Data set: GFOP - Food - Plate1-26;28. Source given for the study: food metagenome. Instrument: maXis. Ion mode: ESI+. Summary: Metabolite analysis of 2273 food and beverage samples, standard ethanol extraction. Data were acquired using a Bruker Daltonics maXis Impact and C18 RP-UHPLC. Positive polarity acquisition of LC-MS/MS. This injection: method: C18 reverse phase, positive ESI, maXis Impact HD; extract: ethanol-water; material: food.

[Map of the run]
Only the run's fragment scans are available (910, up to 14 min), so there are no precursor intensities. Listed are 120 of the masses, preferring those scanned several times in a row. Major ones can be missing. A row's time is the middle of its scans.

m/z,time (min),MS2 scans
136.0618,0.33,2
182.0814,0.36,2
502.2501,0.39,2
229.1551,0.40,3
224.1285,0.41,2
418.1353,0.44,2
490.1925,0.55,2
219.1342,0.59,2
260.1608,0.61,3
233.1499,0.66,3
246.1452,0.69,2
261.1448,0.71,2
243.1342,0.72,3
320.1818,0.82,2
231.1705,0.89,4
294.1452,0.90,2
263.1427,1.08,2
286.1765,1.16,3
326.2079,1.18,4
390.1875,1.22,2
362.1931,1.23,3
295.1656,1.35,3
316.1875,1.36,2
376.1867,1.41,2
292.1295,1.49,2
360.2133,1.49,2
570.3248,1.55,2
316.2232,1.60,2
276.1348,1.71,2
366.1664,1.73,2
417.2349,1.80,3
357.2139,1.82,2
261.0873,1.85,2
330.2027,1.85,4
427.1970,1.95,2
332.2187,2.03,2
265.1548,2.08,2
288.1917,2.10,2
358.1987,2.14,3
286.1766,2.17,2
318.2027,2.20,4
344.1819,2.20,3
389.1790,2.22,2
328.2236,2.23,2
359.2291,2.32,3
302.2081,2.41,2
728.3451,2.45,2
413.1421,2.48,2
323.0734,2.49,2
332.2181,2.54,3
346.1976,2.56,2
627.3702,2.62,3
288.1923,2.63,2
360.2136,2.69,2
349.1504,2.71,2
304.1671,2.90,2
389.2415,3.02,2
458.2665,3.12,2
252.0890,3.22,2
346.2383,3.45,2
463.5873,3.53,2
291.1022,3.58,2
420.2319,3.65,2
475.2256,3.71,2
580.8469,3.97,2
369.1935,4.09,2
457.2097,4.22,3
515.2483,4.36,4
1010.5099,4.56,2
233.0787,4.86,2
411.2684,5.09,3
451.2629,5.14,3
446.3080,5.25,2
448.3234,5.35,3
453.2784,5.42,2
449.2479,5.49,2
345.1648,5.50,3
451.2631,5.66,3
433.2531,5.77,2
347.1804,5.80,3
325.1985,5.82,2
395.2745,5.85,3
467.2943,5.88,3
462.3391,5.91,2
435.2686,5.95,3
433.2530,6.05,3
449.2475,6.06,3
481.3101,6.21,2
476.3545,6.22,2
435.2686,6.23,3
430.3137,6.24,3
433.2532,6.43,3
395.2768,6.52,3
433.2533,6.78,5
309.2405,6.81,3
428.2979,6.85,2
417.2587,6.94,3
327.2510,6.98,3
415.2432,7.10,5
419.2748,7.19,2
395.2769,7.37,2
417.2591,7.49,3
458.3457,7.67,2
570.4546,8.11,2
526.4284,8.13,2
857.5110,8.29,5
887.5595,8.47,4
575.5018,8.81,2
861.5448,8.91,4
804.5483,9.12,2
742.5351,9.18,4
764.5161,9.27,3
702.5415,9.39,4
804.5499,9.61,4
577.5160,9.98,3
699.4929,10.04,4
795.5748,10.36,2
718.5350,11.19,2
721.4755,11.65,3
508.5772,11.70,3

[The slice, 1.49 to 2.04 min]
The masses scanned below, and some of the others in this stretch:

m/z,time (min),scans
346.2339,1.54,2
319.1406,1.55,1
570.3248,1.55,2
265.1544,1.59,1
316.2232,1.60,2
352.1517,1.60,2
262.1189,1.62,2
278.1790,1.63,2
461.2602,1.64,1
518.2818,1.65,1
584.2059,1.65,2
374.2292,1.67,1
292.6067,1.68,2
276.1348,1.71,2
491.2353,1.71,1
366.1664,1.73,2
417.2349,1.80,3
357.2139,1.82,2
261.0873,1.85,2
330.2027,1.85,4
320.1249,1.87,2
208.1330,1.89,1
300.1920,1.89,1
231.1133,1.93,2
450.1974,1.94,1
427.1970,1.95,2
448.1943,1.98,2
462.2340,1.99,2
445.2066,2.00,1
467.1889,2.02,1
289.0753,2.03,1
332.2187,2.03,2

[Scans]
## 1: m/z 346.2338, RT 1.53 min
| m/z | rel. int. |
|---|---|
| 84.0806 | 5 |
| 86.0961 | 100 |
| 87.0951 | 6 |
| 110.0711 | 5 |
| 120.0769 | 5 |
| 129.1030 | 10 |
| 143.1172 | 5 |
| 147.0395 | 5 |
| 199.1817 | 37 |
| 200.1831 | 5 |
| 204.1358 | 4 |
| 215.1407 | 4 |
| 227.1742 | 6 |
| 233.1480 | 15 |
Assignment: Ion C16H32N3O5+, likely [M+H]+ of C16H31N3O5; structure open. Likely class: Polypeptides.
Peak assignments:
- 84.0806 = C5H10N+
- 86.0961 = C5H12N+
- 110.0711 = C5H8N3+
- 120.0769 = C3H10N3O2+
- 129.1030 = C6H13N2O+
- 143.1172 = C7H15N2O+
- 147.0395 = C4H7N2O4+
- 199.1817 = C11H23N2O+
- 227.1742 = C12H23N2O2+
- 233.1480 = C10H21N2O4+

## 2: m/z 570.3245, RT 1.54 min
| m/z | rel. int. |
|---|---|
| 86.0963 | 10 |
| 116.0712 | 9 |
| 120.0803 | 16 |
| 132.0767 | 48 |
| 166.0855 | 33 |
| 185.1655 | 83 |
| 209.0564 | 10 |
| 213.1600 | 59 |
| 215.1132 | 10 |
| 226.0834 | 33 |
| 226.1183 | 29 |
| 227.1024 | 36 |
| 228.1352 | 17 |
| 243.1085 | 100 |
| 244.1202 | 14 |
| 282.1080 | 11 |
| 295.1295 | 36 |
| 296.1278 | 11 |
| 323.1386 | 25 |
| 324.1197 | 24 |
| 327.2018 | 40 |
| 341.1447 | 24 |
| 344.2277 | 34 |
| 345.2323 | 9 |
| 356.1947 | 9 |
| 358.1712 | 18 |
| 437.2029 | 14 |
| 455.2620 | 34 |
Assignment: Low-mass fragments fit 116.0712 C5H10NO2+, 86.0963 C5H12N+. No formula scored well. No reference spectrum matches.

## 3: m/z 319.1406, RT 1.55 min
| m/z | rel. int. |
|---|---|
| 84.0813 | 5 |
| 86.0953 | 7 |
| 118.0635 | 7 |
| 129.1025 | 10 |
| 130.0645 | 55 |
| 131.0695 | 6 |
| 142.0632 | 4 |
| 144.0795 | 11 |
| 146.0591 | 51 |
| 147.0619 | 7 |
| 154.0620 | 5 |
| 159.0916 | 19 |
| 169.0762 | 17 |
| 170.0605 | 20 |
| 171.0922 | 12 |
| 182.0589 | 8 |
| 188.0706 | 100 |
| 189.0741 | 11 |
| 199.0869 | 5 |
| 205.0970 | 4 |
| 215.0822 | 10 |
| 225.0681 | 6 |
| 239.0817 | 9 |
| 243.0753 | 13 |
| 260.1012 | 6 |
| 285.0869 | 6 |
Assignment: Likely Asn-Trp, NC(=O)CC(N)C(=O)NC(Cc1c[nH]c2ccccc12)C(=O)O or a close isomer (C15H18N4O4, [M+H]+). Likely class: Carboxylic acids and derivatives.
Peak assignments:
- 84.0813 = C5H10N+
- 86.0953 = C5H12N+
- 118.0635 = C8H8N+
- 129.1025 = C6H13N2O+
- 130.0645 = C9H8N+
- 142.0632 = C10H8N+
- 144.0795 = C10H10N+
- 146.0591 = C9H8NO+
- 154.0620 = C6H8N3O2+
- 159.0916 = C10H11N2+
- 169.0762 = C11H9N2+
- 170.0605 = C11H8NO+
- 171.0922 = C11H11N2+
- 182.0589 = C12H8NO+
- 188.0706 = C11H10NO2+
- 199.0869 = C12H11N2O+
- 205.0970 = C11H13N2O2+
- 215.0822 = C12H11N2O2+
- 225.0681 = C13H9N2O2+
- 239.0817 = C14H11N2O2+
- 243.0753 = C13H11N2O3+
- 260.1012 = C13H14N3O3+

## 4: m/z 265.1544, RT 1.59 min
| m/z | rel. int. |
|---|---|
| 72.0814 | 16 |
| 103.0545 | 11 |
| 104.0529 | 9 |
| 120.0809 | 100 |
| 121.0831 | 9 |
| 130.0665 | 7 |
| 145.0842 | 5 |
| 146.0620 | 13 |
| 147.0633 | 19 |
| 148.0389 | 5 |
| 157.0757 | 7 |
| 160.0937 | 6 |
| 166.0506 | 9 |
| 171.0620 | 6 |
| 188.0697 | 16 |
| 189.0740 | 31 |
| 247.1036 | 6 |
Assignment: Ion C14H21N2O3+, likely [M+H]+ of C14H20N2O3; structure open. Likely class: Carboxylic acids and derivatives.
Peak assignments:
- 72.0814 = C4H10N+
- 103.0545 = C8H7+
- 120.0809 = C8H10N+
- 130.0665 = C9H8N+
- 145.0842 = C7H13O3+
- 148.0389 = C8H6NO2+
- 166.0506 = C8H8NO3+
- 188.0697 = C11H10NO2+

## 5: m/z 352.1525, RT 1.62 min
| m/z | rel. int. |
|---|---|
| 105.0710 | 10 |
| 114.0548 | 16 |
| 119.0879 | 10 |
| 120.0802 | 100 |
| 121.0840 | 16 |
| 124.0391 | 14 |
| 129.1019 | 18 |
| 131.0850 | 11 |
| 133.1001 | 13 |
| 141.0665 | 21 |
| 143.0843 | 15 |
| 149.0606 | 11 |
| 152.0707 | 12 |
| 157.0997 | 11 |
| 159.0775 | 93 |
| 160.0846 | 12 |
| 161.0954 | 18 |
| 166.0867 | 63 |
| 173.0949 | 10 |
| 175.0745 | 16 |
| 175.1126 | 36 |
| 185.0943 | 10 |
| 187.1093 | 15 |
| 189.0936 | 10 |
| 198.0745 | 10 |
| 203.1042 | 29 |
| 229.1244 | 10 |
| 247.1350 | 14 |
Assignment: [M+H]+ of C16H21N3O6; a weak lead is Asp-Ala-Phe, CC(NC(=O)C(N)CC(=O)O)C(=O)NC(Cc1ccccc1)C(=O)O or something close to it. Likely class: Polypeptides. A better scan would help confirm this.
Peak assignments:
- 105.0710 = C8H9+
- 114.0548 = C5H8NO2+
- 120.0802 = C8H10N+
- 124.0391 = C6H6NO2+
- 129.1019 = C6H13N2O+
- 131.0850 = C10H11+
- 133.1001 = C10H13+
- 141.0665 = C6H9N2O2+
- 143.0843 = C11H11+
- 149.0606 = C9H9O2+
- 152.0707 = C8H10NO2+
- 157.0997 = C12H13+
- 159.0775 = C6H11N2O3+
- 161.0954 = C11H13O+
- 166.0867 = C9H12NO2+
- 173.0949 = C12H13O+
- 175.0745 = C11H11O2+
- 175.1126 = C12H15O+
- 198.0745 = C9H12NO4+
- 229.1244 = C15H17O2+
- 247.1350 = C15H19O3+

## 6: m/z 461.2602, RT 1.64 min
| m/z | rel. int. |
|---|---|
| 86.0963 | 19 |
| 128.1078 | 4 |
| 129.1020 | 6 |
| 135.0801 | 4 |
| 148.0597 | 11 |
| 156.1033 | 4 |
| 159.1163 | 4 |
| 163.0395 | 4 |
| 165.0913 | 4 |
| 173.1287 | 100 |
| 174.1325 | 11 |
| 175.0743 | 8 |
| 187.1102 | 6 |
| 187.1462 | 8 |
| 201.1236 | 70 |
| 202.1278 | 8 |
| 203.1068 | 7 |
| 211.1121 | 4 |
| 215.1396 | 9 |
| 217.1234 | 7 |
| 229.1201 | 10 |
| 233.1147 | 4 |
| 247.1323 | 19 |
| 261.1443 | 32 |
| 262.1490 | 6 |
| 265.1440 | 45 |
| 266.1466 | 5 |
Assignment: Ion C20H37N4O8+, likely [M+H]+ of C20H36N4O8; structure open. Likely class: Polypeptides.
Peak assignments:
- 86.0963 = C5H12N+
- 128.1078 = C7H14NO+
- 129.1020 = C6H13N2O+
- 135.0801 = C9H11O+
- 148.0597 = C5H10NO4+
- 156.1033 = C8H14NO2+
- 159.1163 = C12H15+
- 163.0395 = C9H7O3+
- 165.0913 = C10H13O2+
- 173.1287 = C8H17N2O2+
- 175.0743 = C11H11O2+
- 187.1102 = C13H15O+
- 187.1462 = C14H19+
- 201.1236 = C9H17N2O3+
- 203.1068 = C13H15O2+
- 211.1121 = C15H15O+
- 215.1396 = C10H19N2O3+
- 217.1234 = C14H17O2+
- 247.1323 = C15H19O3+
- 261.1443 = C11H21N2O5+
- 265.1440 = C15H21O4+

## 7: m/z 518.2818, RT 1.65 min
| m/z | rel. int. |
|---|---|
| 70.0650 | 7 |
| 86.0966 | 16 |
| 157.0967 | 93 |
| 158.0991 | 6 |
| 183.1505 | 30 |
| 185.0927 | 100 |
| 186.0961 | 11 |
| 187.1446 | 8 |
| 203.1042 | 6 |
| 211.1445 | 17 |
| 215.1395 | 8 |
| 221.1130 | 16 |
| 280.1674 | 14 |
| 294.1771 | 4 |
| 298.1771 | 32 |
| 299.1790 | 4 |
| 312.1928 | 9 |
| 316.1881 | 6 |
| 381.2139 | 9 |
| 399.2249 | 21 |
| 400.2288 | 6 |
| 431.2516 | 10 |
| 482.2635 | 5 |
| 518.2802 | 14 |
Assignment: Low-mass fragments fit 86.0966 C5H12N+, 70.0650 C4H8N+. No formula scored well. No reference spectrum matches.

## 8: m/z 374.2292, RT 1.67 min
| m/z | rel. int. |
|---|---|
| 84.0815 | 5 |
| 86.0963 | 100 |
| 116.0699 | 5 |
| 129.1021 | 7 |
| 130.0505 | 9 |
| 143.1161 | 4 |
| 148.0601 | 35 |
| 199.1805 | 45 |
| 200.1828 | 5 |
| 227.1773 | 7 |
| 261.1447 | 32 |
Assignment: Ion C17H32N3O6+, likely [M+H]+ of C17H31N3O6; structure open.
Structure candidates for C17H31N3O6 [M+H]+, most likely first:
- Ile-Ile-Glu, CCC(C)C(N)C(=O)NC(C(=O)NC(CCC(=O)O)C(=O)O)C(C)CC: 6%
- Leu-Leu-Glu, CC(C)CC(N)C(=O)NC(CC(C)C)C(=O)NC(CCC(=O)O)C(=O)O: 6%
- Ile-Leu-Glu, CCC(C)C(N)C(=O)NC(CC(C)C)C(=O)NC(CCC(=O)O)C(=O)O: 5%
- something else: 83%
Peak assignments:
- 84.0815 = C5H10N+
- 86.0963 = C5H12N+
- 116.0699 = C5H10NO2+
- 129.1021 = C6H13N2O+
- 130.0505 = C5H8NO3+
- 143.1161 = C7H15N2O+
- 148.0601 = C5H10NO4+
- 199.1805 = C11H23N2O+
- 227.1773 = C12H23N2O2+
- 261.1447 = C11H21N2O5+

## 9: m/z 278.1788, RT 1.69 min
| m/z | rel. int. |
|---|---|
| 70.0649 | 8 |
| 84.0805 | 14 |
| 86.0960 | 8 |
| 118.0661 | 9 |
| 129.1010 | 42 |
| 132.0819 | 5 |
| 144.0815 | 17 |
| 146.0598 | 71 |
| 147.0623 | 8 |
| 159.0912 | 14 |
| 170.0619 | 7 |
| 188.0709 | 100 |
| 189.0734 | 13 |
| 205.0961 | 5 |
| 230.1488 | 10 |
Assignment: Low-mass fragments fit 86.0960 C5H12N+, 84.0805 C5H10N+, 70.0649 C4H8N+. No formula scored well. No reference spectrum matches.

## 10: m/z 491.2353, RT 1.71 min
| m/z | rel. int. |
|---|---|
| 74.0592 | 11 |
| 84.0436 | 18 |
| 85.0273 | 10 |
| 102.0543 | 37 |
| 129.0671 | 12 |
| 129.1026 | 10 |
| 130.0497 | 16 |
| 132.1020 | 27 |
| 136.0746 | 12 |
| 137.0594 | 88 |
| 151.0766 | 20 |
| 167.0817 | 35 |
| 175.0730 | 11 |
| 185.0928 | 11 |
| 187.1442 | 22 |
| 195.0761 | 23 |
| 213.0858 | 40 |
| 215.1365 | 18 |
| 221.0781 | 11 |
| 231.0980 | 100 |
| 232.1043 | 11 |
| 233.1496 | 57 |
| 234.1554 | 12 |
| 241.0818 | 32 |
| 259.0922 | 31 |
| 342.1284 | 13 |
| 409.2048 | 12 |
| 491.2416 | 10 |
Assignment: Low-mass fragments fit 102.0543 C4H8NO2+, 74.0592 C3H8NO+. No formula scored well. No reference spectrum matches.

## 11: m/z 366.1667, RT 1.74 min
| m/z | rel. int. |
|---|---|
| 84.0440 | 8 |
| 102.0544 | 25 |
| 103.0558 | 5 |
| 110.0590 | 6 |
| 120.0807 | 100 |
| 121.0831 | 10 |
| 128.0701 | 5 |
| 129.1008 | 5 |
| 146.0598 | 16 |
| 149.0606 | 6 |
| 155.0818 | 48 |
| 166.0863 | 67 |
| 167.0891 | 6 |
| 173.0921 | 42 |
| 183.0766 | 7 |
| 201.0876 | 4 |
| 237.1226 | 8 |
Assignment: [M+H]+ of C17H23N3O6; a weak lead is Glu-Ala-Phe, CC(NC(=O)C(N)CCC(=O)O)C(=O)NC(Cc1ccccc1)C(=O)O or something close to it.
Structure candidates for C17H23N3O6 [M+H]+, most likely first:
- Glu-Ala-Phe, CC(NC(=O)C(N)CCC(=O)O)C(=O)NC(Cc1ccccc1)C(=O)O: 19%
- Ala-Glu-Phe, CC(N)C(=O)NC(CCC(=O)O)C(=O)NC(Cc1ccccc1)C(=O)O: 9%
- something else: 72%
Peak assignments:
- 84.0440 = C4H6NO+
- 102.0544 = C4H8NO2+
- 110.0590 = C6H8NO+
- 120.0807 = C8H10N+
- 128.0701 = C6H10NO2+
- 129.1008 = C6H13N2O+
- 146.0598 = C9H8NO+
- 149.0606 = C9H9O2+
- 155.0818 = C7H11N2O2+
- 166.0863 = C9H12NO2+
- 173.0921 = C7H13N2O3+
- 183.0766 = C8H11N2O3+
- 201.0876 = C8H13N2O4+
- 237.1226 = C12H17N2O3+

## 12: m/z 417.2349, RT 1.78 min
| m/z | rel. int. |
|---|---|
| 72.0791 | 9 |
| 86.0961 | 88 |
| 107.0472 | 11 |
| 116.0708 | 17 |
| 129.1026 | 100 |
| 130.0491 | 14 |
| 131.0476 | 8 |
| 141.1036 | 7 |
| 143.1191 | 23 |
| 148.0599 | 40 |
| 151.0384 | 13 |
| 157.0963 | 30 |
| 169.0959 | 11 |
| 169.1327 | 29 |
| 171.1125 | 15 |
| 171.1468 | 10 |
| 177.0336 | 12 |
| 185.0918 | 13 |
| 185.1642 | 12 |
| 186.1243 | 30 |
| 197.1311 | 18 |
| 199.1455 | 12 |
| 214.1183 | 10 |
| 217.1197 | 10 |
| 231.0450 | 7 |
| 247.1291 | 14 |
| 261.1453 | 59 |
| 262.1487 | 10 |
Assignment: Ion C18H33N4O7+, likely [M+H]+ of C18H32N4O7; structure open. Likely class: Polypeptides. A better scan would help confirm this.
Peak assignments:
- 72.0791 = C4H10N+
- 86.0961 = C5H12N+
- 116.0708 = C5H10NO2+
- 129.1026 = C6H13N2O+
- 130.0491 = C5H8NO3+
- 141.1036 = C7H13N2O+
- 143.1191 = C7H15N2O+
- 148.0599 = C5H10NO4+
- 151.0384 = C8H7O3+
- 157.0963 = C7H13N2O2+
- 169.0959 = C8H13N2O2+
- 169.1327 = C9H17N2O+
- 171.1125 = C8H15N2O2+
- 185.0918 = C8H13N2O3+
- 185.1642 = C10H21N2O+
- 186.1243 = C8H16N3O2+
- 197.1311 = C15H17+
- 214.1183 = C9H16N3O3+
- 247.1291 = C10H19N2O5+

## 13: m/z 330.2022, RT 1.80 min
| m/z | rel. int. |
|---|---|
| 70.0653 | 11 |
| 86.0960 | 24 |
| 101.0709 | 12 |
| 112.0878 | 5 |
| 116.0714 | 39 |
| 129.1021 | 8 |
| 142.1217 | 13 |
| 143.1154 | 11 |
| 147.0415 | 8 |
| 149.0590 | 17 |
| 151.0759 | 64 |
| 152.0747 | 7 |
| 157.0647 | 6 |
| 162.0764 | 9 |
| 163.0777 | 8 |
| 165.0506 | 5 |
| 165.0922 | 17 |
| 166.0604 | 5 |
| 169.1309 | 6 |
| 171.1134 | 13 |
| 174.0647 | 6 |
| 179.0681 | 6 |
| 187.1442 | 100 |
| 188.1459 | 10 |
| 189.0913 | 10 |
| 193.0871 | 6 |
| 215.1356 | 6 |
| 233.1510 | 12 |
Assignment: Ion formula probably C15H28N3O5+. Likely class: Carboxylic acids and derivatives.
Structure candidates for C15H27N3O5 [M+H]+, most likely first:
- Ile-Thr-Pro, CCC(C)C(N)C(=O)NC(C(=O)N1CCCC1C(=O)O)C(C)O: 15%
- Thr-Ile-Pro, CCC(C)C(NC(=O)C(N)C(C)O)C(=O)N1CCCC1C(=O)O: 10%
- Thr-Leu-Pro, CC(C)CC(NC(=O)C(N)C(C)O)C(=O)N1CCCC1C(=O)O: 5%
- Leu-Thr-Pro, CC(C)CC(N)C(=O)NC(C(=O)N1CCCC1C(=O)O)C(C)O: 4%
- something else: 66%
Peak assignments:
- 70.0653 = C4H8N+
- 86.0960 = C5H12N+
- 101.0709 = C4H9N2O+
- 112.0878 = C5H10N3+
- 116.0714 = C5H10NO2+
- 129.1021 = C6H13N2O+
- 142.1217 = C8H16NO+
- 147.0415 = C4H7N2O4+
- 149.0590 = C9H9O2+
- 151.0759 = C9H11O2+
- 157.0647 = C11H9O+
- 162.0764 = C6H12NO4+
- 165.0506 = C4H9N2O5+
- 165.0922 = C10H13O2+
- 166.0604 = C7H8N3O2+
- 171.1134 = C8H15N2O2+
- 174.0647 = C9H8N3O+
- 187.1442 = C9H19N2O2+
- 189.0913 = C12H13O2+
- 233.1510 = C10H21N2O4+

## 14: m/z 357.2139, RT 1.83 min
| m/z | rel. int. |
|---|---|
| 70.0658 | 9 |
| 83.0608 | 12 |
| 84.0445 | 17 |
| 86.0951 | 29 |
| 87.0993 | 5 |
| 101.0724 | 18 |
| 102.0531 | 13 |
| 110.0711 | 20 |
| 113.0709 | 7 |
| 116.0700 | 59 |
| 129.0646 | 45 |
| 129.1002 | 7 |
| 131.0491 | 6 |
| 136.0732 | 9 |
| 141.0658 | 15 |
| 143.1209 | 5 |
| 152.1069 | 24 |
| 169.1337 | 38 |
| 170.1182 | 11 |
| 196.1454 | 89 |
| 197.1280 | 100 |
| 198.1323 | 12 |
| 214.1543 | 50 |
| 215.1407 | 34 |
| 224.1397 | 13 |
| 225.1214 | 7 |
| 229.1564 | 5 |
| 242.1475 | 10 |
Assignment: Ion C16H29N4O5+, likely [M+H]+ of C16H28N4O5; structure open. Likely class: Carboxylic acids and derivatives.
Structure candidates for C16H28N4O5 [M+H]+, most likely first:
- Gln-Leu-Pro, CC(C)CC(NC(=O)C(N)CCC(N)=O)C(=O)N1CCCC1C(=O)O: 46%
- Gln-Ile-Pro, CCC(C)C(NC(=O)C(N)CCC(N)=O)C(=O)N1CCCC1C(=O)O: 12%
- something else: 42%
Peak assignments:
- 70.0658 = C4H8N+
- 83.0608 = C4H7N2+
- 84.0445 = C4H6NO+
- 86.0951 = C5H12N+
- 101.0724 = C4H9N2O+
- 110.0711 = C5H8N3+
- 113.0709 = C5H9N2O+
- 116.0700 = C5H10NO2+
- 129.0646 = C5H9N2O2+
- 129.1002 = C6H13N2O+
- 131.0491 = C9H7O+
- 141.0658 = C6H9N2O2+
- 152.1069 = C9H14NO+
- 169.1337 = C9H17N2O+
- 170.1182 = C9H16NO2+
- 197.1280 = C10H17N2O2+
- 214.1543 = C10H20N3O2+
- 224.1397 = C11H18N3O2+
- 242.1475 = C11H20N3O3+

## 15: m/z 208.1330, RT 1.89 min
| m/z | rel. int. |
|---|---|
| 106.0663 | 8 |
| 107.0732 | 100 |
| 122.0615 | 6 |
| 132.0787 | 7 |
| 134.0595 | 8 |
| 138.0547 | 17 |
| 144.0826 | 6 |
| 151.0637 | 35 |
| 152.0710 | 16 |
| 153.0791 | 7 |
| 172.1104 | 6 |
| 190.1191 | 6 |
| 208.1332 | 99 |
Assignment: Composition C12H18NO2+; not identified further. Likely class: Pyridines and derivatives.
Peak assignments:
- 106.0663 = C7H8N+
- 122.0615 = C7H8NO+
- 132.0787 = C9H10N+
- 134.0595 = C8H8NO+
- 138.0547 = C7H8NO2+
- 152.0710 = C8H10NO2+
- 172.1104 = C12H14N+
- 208.1332 = C12H18NO2+ (precursor)

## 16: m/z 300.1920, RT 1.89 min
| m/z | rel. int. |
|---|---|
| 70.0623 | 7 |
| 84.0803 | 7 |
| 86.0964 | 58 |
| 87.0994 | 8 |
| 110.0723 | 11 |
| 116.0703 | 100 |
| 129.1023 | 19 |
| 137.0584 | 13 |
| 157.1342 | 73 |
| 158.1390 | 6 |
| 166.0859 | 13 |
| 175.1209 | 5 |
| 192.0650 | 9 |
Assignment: Ion C14H26N3O4+, likely [M+H]+ of C14H25N3O4; structure open. Likely class: Carboxylic acids and derivatives.
Structure candidates for C14H25N3O4 [M+H]+, most likely first:
- Ala-Ile-Pro, CCC(C)C(NC(=O)C(C)N)C(=O)N1CCCC1C(=O)O: 11%
- Ala-Leu-Pro, CC(C)CC(NC(=O)C(C)N)C(=O)N1CCCC1C(=O)O: 9%
- something else: 80%
Peak assignments:
- 84.0803 = C5H10N+
- 86.0964 = C5H12N+
- 116.0703 = C5H10NO2+
- 129.1023 = C6H13N2O+
- 137.0584 = C8H9O2+
- 157.1342 = C8H17N2O+
- 166.0859 = C9H12NO2+
- 175.1209 = C11H15N2+

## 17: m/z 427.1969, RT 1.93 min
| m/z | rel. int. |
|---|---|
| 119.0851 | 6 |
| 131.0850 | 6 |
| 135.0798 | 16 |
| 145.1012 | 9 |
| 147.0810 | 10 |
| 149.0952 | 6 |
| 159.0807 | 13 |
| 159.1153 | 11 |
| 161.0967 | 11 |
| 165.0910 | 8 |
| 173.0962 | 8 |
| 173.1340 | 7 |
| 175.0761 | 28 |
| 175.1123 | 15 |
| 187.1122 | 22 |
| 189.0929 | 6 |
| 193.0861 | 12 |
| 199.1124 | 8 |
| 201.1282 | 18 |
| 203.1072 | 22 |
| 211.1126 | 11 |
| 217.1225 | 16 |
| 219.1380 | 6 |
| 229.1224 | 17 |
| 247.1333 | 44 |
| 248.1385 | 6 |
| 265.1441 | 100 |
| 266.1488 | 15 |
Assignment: Ion C21H31O9+, likely [M+H]+ of C21H30O9; structure open.
Peak assignments:
- 119.0851 = C9H11+
- 131.0850 = C10H11+
- 135.0798 = C9H11O+
- 145.1012 = C11H13+
- 147.0810 = C10H11O+
- 149.0952 = C10H13O+
- 159.0807 = C11H11O+
- 159.1153 = C12H15+
- 161.0967 = C11H13O+
- 165.0910 = C10H13O2+
- 173.0962 = C12H13O+
- 173.1340 = C13H17+
- 175.0761 = C11H11O2+
- 175.1123 = C12H15O+
- 187.1122 = C13H15O+
- 189.0929 = C12H13O2+
- 193.0861 = C11H13O3+
- 199.1124 = C14H15O+
- 201.1282 = C14H17O+
- 203.1072 = C13H15O2+
- 211.1126 = C15H15O+
- 217.1225 = C14H17O2+
- 219.1380 = C14H19O2+
- 229.1224 = C15H17O2+
- 247.1333 = C15H19O3+
- 265.1441 = C15H21O4+

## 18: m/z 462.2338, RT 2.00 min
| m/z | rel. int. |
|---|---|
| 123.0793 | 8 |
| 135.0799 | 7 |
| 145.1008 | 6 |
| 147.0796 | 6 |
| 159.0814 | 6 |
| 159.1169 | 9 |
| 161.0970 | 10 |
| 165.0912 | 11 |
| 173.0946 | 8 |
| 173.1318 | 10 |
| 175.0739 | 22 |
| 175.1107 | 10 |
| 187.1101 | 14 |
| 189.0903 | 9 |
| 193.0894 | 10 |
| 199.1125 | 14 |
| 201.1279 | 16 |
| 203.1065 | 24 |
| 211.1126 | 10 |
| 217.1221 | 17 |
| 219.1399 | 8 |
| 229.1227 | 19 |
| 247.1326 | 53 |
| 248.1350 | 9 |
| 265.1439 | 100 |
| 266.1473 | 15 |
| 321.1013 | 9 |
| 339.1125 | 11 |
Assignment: Ion C21H36NO10+, likely [M+NH4]+ of C21H32O10; structure open. Likely class: Prenol lipids.
Structure candidates for C21H32O10 [M+NH4]+, most likely first:
- dihydrophaseic acid 4-O-glucoside, CC(C=CC1(O)C2(C)COC1(C)CC(OC1OC(CO)C(O)C(O)C1O)C2)=CC(=O)O: 27%
- CC1C2(OC3OC(CO)C(O)C(O)C3O)CC34CC(=O)OC3(CC(O)C4C)C1(C)CO2: 5%
- something else: 68%
Peak assignments:
- 123.0793 = C8H11O+
- 135.0799 = C9H11O+
- 145.1008 = C11H13+
- 147.0796 = C10H11O+
- 159.0814 = C11H11O+
- 159.1169 = C12H15+
- 161.0970 = C11H13O+
- 165.0912 = C10H13O2+
- 173.0946 = C12H13O+
- 173.1318 = C13H17+
- 175.0739 = C11H11O2+
- 175.1107 = C12H15O+
- 187.1101 = C13H15O+
- 189.0903 = C12H13O2+
- 199.1125 = C14H15O+
- 201.1279 = C14H17O+
- 203.1065 = C13H15O2+
- 211.1126 = C15H15O+
- 217.1221 = C14H17O2+
- 219.1399 = C14H19O2+
- 229.1227 = C15H17O2+
- 247.1326 = C15H19O3+
- 265.1439 = C15H21O4+

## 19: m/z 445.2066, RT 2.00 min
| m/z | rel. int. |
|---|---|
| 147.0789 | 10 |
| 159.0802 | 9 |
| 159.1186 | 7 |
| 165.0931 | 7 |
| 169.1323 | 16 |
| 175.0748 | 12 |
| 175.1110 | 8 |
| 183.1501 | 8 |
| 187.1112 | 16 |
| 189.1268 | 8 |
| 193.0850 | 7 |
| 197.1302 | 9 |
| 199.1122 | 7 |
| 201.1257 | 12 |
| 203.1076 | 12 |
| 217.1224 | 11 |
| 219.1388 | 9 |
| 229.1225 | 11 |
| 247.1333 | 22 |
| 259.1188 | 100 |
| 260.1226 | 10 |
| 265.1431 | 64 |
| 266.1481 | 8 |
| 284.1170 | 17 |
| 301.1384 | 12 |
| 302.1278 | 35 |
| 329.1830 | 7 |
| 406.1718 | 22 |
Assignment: [M+H]+ of C21H32O10; a weak lead is dihydrophaseic acid 4-O-glucoside, CC(C=CC1(O)C2(C)COC1(C)CC(OC1OC(CO)C(O)C(O)C1O)C2)=CC(=O)O or something close to it.
Structure candidates for C21H32O10 [M+H]+, most likely first:
- dihydrophaseic acid 4-O-glucoside, CC(C=CC1(O)C2(C)COC1(C)CC(OC1OC(CO)C(O)C(O)C1O)C2)=CC(=O)O: 24%
- something else: 76%
Peak assignments:
- 147.0789 = C10H11O+
- 159.0802 = C11H11O+
- 175.0748 = C11H11O2+
- 175.1110 = C12H15O+
- 187.1112 = C13H15O+
- 189.1268 = C13H17O+
- 193.0850 = C11H13O3+
- 197.1302 = C15H17+
- 199.1122 = C14H15O+
- 201.1257 = C14H17O+
- 203.1076 = C13H15O2+
- 217.1224 = C14H17O2+
- 219.1388 = C14H19O2+
- 229.1225 = C15H17O2+
- 247.1333 = C15H19O3+
- 259.1188 = C12H19O6+
- 265.1431 = C15H21O4+
- 329.1830 = C13H29O9+

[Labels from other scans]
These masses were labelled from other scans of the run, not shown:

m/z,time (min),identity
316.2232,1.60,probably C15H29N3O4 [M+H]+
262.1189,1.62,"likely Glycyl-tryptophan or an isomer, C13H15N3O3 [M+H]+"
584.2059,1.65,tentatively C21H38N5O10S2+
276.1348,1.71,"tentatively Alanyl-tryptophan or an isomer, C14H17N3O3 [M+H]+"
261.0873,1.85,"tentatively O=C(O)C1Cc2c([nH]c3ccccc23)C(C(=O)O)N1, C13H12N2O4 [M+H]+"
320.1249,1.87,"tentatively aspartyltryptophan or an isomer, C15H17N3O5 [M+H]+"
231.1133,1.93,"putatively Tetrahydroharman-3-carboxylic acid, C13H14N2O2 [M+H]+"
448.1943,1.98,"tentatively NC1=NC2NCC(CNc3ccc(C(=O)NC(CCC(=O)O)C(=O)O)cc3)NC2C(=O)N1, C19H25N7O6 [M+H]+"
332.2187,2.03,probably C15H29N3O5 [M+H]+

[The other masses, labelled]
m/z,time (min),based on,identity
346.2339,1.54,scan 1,probably C16H31N3O5 [M+H]+
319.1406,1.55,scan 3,"likely Asn-Trp or an isomer, C15H18N4O4 [M+H]+"
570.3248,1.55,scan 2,unknown
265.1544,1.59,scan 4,probably C14H20N2O3 [M+H]+
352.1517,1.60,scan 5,"tentatively Asp-Ala-Phe or an isomer, C16H21N3O6 [M+H]+"
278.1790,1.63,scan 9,unknown
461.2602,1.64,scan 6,probably C20H36N4O8 [M+H]+
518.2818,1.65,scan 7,unknown
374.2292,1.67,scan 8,probably C17H31N3O6 [M+H]+
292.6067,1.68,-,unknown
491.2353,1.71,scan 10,unknown
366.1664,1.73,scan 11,"tentatively Glu-Ala-Phe or an isomer, C17H23N3O6 [M+H]+"
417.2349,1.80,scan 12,probably C18H32N4O7 [M+H]+
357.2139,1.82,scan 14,probably C16H28N4O5 [M+H]+
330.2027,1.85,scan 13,tentatively C15H28N3O5+
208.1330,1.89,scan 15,C12H18NO2+
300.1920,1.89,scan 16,probably C14H25N3O4 [M+H]+
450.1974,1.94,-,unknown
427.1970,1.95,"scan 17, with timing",probably [M+H-H2O]+ of the molecule that gives 445.2066 (tentatively dihydrophaseic acid 4-O-glucoside or an isomer)
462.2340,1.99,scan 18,probably C21H32O10 [M+NH4]+
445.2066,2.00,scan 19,"tentatively dihydrophaseic acid 4-O-glucoside or an isomer, C21H32O10 [M+H]+"
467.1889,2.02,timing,probably [M+Na]+ of the molecule that gives 445.2066 (tentatively dihydrophaseic acid 4-O-glucoside or an isomer)
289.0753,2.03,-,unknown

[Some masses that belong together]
- At 2.00 min, 3 masses probably come from one molecule, tentatively dihydrophaseic acid 4-O-glucoside or an isomer (C21H32O10): 445.2066 [M+H]+, 467.1889 [M+Na]+ and 427.1970 [M+H-H2O]+.